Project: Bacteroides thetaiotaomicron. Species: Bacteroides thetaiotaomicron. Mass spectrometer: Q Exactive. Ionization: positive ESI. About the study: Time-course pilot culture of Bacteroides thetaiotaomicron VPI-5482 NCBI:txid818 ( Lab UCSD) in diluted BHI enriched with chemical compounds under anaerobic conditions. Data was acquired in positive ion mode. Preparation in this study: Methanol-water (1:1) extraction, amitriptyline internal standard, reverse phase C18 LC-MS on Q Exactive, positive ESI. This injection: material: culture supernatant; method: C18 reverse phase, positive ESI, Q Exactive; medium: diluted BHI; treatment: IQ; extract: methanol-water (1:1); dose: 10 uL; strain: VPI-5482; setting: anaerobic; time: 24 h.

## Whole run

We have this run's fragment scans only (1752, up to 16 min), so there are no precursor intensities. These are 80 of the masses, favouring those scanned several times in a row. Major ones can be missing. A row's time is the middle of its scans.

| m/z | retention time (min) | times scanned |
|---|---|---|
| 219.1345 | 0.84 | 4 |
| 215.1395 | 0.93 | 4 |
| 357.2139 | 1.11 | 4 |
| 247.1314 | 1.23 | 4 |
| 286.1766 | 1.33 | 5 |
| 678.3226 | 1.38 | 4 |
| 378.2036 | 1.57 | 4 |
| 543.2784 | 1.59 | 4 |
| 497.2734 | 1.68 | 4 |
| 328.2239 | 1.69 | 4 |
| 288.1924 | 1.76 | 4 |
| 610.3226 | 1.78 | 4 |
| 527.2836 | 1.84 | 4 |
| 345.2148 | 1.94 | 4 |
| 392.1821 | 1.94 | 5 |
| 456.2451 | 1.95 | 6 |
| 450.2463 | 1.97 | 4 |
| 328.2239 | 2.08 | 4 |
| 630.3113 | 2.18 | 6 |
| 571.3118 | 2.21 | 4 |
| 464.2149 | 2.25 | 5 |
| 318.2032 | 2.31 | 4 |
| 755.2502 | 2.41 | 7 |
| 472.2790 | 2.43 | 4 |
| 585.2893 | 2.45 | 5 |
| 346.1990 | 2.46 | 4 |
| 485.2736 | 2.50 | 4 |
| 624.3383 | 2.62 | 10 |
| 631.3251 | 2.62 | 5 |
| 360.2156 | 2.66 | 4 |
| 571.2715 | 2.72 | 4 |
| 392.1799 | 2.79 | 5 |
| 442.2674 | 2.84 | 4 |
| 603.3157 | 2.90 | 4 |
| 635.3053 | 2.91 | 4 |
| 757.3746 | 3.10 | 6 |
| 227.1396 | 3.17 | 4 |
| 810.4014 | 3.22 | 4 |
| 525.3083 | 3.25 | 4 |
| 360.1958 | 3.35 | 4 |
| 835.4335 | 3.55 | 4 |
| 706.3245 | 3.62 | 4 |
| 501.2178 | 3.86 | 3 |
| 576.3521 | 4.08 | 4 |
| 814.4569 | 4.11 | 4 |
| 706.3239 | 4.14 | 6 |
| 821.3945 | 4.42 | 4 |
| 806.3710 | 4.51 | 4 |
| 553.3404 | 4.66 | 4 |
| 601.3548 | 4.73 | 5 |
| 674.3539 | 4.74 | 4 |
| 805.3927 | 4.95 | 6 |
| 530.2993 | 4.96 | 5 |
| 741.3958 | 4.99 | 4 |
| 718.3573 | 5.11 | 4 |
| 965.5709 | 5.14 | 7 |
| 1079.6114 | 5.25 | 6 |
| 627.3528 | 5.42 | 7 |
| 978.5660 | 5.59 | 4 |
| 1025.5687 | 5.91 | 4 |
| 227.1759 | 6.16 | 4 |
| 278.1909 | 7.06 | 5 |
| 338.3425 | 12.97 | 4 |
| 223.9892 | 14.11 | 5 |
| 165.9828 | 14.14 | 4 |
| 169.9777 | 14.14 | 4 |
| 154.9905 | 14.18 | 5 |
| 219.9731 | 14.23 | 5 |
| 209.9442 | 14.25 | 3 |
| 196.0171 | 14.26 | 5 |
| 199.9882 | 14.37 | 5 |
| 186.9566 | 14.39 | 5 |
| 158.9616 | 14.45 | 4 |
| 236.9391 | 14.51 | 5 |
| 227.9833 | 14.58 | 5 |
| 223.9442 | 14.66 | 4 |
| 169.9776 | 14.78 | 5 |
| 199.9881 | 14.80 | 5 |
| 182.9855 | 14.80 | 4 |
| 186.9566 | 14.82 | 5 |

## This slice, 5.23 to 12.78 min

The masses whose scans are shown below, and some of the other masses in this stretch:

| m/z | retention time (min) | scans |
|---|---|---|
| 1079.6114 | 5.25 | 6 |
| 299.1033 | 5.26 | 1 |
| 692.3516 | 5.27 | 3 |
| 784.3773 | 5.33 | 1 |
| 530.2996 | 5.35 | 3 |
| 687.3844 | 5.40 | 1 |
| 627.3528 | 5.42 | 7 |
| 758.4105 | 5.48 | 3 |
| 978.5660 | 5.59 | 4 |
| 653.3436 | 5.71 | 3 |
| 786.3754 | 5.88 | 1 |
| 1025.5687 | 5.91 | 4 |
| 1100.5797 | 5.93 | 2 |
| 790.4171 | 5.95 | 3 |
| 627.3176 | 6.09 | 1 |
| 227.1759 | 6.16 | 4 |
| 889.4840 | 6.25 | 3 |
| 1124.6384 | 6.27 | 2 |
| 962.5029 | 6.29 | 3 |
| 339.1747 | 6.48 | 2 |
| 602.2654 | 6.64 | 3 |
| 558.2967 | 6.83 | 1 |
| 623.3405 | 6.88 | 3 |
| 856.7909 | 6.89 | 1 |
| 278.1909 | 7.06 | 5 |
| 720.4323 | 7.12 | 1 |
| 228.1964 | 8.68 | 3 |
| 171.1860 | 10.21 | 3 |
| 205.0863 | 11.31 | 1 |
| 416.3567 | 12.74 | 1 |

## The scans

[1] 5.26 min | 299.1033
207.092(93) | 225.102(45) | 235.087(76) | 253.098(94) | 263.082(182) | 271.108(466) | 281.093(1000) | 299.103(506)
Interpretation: C16H15N2O4+; most likely C16H14N2O4 as [M+H]+. No structure assigned. Estimated probability 0.96.
Structure candidates for C16H14N2O4 [M+H]+, most likely first: O=C(O)CCCc1nc(C(=O)O)cc2c1[nH]c1ccccc12 (in silico), p=0.17; not listed, p=0.83
Peaks: 207.092 C14H11N2+ loss of C2H4O4; 225.102 C14H13N2O+ loss of C2H2O3; 235.087 C15H11N2O+ loss of CH2O2 + H2O; 253.098 C15H13N2O2+ loss of CH2O2; 263.082 C16H11N2O2+ loss of 2 H2O; 271.108 C15H15N2O3+ loss of CO; 281.093 C16H13N2O3+ loss of H2O; 299.103 C16H15N2O4+ (precursor)

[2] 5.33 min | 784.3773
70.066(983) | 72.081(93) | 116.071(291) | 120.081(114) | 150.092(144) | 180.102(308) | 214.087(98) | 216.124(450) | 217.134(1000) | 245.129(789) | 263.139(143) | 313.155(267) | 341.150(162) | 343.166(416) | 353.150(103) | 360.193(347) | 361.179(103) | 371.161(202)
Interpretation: Ion formula C39H54N5O12+; adduct and structure open. Estimated probability 0.92.
Peaks: 70.066 C4H8N+; 72.081 C4H10N+; 116.071 C5H10NO2+; 120.081 C8H10N+; 150.092 C9H12NO+; 180.102 C10H14NO2+; 214.087 C13H12NO2+; 216.124 C10H18NO4+; 217.134 C13H17N2O+; 245.129 C14H17N2O2+; 263.139 C14H19N2O3+; 313.155 C18H21N2O3+; 341.150 C19H21N2O4+; 343.166 C19H23N2O4+; 353.150 C20H21N2O4+; 360.193 C19H26N3O4+; 361.179 C22H23N3O2+•; 371.161 C20H23N2O5+

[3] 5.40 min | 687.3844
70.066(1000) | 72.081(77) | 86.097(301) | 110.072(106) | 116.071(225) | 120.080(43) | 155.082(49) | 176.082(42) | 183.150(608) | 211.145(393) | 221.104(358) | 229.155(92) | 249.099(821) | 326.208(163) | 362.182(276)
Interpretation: C33H51N8O8+; most likely C33H50N8O8 as [M+H]+. No structure assigned. Estimated probability 0.98. Likely class: Polypeptides.
Peaks: 70.066 C4H8N+; 72.081 C4H10N+; 86.097 C5H12N+; 110.072 C5H8N3+; 116.071 C5H10NO2+; 155.082 C7H11N2O2+; 176.082 C9H10N3O+; 183.150 C10H19N2O+; 211.145 C11H19N2O2+; 221.104 C10H13N4O2+; 229.155 C11H21N2O3+; 249.099 C11H13N4O3+; 362.182 C16H28NO8+

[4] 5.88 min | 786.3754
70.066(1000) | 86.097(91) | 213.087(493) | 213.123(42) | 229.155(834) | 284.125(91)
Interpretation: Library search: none. No formula scored well. Fragments with one fitting formula: 86.097 C5H12N+, 70.066 C4H8N+.

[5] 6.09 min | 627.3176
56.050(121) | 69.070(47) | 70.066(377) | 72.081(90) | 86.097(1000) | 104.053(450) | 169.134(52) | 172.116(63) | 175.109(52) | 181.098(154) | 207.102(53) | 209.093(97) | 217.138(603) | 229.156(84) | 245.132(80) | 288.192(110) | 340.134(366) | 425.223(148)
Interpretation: C28H47N6O8S+; most likely C28H46N6O8S as [M+H]+. No structure assigned. Estimated probability 0.98. Likely class: Polypeptides.
Structure candidates for C28H46N6O8S [M+H]+, most likely first: CCC(C)C(NC(=O)C(CCSC)NC(=O)C1CCCN1C(=O)C1CCC(=O)N1)C(=O)NCC(=O)NC(C(=O)O)C(C)C (in silico), p=0.18; not listed, p=0.82
Peaks: 56.050 C3H6N+; 69.070 C5H9+; 70.066 C4H8N+; 72.081 C4H10N+; 86.097 C5H12N+; 104.053 C4H10NS+; 169.134 C9H17N2O+; 172.116 C9H18NS+; 175.109 C7H15N2O3+; 181.098 C9H13N2O2+; 209.093 C10H13N2O3+; 217.138 C10H21N2OS+; 229.156 C11H21N2O3+; 288.192 C13H26N3O4+; 425.223 C20H33N4O4S+

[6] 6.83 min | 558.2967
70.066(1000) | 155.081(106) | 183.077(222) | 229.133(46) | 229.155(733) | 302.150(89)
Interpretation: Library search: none. No formula scored well. Fragments with one fitting formula: 70.066 C4H8N+.

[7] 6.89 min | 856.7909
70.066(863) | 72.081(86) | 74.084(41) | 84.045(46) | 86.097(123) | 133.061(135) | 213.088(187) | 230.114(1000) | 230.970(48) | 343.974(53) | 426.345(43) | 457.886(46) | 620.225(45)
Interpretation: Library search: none. No formula scored well. Fragments with one fitting formula: 86.097 C5H12N+, 72.081 C4H10N+, 70.066 C4H8N+.

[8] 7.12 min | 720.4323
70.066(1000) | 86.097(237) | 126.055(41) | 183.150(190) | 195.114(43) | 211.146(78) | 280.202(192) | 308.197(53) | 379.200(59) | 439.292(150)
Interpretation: C35H58N7O9+; most likely C35H57N7O9 as [M+H]+. No structure assigned. Estimated probability 0.97. Likely class: Polypeptides.
Peaks: 70.066 C4H8N+; 86.097 C5H12N+; 126.055 C6H8NO2+; 183.150 C10H19N2O+; 195.114 C10H15N2O2+; 211.146 C11H19N2O2+; 280.202 C15H26N3O2+; 308.197 C16H26N3O3+

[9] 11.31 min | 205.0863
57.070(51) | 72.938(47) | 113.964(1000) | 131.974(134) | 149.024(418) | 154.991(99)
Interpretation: Ion formula C12H13O3+; adduct and structure open. Some main peaks are unassigned, so the spectrum may be mixed.

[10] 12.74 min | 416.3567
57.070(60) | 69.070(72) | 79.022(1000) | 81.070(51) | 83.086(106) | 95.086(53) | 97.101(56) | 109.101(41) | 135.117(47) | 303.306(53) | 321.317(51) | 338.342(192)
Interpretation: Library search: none. Formula candidates: C24H50NO2S+, score 0.19. Fragments with one fitting formula: 97.101 C7H13+, 95.086 C7H11+, 83.086 C6H11+, 81.070 C6H9+, 69.070 C5H9+, 57.070 C4H9+.

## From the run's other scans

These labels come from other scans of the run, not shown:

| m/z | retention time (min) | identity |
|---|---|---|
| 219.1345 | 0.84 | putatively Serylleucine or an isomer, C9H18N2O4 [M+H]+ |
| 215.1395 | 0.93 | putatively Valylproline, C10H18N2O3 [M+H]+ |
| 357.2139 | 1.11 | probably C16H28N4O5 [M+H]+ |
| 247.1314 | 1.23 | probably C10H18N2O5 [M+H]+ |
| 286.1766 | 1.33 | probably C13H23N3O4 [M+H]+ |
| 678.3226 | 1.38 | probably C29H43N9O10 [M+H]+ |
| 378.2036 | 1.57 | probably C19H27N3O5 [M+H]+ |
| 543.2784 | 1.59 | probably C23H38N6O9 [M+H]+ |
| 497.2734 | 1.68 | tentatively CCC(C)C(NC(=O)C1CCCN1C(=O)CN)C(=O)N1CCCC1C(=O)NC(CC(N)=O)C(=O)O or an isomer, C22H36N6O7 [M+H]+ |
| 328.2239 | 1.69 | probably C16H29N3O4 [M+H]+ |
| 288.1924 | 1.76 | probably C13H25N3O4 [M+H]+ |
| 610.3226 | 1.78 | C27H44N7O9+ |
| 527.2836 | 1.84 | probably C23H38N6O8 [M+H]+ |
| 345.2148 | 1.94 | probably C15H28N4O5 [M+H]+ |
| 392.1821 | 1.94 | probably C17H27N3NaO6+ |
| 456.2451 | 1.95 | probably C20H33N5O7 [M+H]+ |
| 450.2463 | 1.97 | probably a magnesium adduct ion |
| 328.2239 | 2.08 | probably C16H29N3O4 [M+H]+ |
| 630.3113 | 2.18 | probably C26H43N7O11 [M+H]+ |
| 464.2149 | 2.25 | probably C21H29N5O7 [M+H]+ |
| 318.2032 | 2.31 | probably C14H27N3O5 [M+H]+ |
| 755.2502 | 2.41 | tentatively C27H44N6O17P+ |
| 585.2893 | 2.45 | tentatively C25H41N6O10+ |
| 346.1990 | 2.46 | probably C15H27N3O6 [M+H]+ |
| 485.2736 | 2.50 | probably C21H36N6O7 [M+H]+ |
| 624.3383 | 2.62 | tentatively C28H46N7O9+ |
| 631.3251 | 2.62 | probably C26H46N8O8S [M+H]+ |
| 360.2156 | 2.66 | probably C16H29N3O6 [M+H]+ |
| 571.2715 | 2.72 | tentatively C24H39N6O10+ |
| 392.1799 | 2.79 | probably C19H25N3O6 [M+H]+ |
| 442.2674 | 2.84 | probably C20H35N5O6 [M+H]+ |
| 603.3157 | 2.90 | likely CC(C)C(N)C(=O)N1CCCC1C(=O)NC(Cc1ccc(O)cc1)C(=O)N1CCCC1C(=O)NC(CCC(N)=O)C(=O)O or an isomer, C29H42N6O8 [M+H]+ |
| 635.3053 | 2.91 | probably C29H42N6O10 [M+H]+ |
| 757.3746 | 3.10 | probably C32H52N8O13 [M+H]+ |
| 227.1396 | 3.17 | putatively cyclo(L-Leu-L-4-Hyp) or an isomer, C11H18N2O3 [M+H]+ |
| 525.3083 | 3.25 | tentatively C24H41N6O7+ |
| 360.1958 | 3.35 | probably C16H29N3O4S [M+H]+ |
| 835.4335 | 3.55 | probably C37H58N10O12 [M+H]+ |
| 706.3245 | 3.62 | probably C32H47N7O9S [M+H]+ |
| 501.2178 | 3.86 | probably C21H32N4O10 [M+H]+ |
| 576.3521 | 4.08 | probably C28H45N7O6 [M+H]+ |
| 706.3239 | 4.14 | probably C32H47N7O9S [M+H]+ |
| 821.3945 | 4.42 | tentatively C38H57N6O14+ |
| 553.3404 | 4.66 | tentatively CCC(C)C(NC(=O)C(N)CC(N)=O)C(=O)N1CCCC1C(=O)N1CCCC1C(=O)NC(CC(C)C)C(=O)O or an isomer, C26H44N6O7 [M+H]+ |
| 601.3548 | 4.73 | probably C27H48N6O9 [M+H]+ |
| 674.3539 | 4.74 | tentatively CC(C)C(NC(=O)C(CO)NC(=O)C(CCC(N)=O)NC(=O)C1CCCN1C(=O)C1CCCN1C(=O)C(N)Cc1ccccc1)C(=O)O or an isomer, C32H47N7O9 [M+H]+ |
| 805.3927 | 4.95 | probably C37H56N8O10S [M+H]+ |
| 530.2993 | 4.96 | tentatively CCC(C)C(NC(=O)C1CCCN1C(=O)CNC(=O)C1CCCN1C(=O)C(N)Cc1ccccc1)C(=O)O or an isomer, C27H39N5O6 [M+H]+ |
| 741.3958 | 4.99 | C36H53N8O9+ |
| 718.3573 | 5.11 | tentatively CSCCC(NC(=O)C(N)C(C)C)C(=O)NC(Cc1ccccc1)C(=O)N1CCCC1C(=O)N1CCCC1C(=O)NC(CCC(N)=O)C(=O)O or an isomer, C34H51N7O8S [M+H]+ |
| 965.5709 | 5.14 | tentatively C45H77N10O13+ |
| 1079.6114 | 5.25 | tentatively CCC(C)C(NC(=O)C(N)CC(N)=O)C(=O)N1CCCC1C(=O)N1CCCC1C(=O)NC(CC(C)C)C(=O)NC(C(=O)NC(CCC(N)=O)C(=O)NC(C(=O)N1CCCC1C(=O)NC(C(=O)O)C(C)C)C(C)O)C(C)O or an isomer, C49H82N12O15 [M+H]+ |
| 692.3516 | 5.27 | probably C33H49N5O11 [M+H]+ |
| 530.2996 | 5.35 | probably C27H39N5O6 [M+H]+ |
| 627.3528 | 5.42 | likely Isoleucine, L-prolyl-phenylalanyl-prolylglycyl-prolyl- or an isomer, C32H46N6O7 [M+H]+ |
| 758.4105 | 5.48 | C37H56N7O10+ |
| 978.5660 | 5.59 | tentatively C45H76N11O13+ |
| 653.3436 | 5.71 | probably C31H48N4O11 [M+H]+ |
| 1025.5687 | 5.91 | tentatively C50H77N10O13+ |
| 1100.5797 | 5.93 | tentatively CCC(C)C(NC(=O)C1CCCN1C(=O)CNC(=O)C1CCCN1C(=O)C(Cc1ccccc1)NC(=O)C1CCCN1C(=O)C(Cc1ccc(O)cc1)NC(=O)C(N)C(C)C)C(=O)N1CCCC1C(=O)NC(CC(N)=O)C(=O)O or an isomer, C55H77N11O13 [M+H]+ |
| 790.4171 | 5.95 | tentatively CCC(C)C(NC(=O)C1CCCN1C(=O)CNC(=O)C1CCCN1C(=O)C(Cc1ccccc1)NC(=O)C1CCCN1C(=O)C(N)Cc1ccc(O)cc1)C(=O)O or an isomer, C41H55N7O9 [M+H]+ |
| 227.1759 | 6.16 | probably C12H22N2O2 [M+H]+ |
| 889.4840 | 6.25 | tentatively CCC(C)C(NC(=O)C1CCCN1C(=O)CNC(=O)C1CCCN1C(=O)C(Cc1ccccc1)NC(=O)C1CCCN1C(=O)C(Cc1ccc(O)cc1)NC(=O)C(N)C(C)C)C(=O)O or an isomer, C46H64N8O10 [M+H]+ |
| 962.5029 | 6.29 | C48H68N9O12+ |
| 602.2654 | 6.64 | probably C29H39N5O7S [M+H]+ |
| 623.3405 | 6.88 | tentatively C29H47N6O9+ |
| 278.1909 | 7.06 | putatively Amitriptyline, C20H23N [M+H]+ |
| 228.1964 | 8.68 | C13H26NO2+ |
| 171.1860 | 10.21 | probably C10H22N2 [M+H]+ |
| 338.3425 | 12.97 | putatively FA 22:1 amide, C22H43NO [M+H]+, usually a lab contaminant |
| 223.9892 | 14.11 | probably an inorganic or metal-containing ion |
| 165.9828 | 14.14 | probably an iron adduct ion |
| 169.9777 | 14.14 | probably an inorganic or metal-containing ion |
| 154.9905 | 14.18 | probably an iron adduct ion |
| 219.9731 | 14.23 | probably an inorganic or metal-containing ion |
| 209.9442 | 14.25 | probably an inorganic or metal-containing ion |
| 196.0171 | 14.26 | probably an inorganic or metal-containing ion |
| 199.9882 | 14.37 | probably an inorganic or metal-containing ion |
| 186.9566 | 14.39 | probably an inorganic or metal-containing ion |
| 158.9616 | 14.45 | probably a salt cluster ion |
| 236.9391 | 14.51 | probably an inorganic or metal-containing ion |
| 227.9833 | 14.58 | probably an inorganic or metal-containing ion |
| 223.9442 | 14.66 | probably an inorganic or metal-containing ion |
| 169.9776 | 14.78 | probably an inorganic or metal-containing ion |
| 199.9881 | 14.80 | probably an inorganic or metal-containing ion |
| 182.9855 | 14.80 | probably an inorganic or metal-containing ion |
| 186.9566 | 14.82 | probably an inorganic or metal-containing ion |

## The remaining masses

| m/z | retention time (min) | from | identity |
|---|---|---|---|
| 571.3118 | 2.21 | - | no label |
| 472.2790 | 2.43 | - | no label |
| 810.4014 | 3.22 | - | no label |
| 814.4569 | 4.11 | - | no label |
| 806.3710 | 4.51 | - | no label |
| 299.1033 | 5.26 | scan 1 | probably C16H14N2O4 [M+H]+ |
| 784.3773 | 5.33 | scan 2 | C39H54N5O12+ |
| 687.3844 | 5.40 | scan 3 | probably C33H50N8O8 [M+H]+ |
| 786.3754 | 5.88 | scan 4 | no label |
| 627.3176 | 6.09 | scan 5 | probably C28H46N6O8S [M+H]+ |
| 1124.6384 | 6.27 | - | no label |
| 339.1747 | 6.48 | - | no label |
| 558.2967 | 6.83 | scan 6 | no label |
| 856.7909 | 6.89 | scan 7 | no label |
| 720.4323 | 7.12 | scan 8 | probably C35H57N7O9 [M+H]+ |
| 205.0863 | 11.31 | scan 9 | probably C12H13O3+ (the spectrum may be mixed) |
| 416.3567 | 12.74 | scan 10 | no label |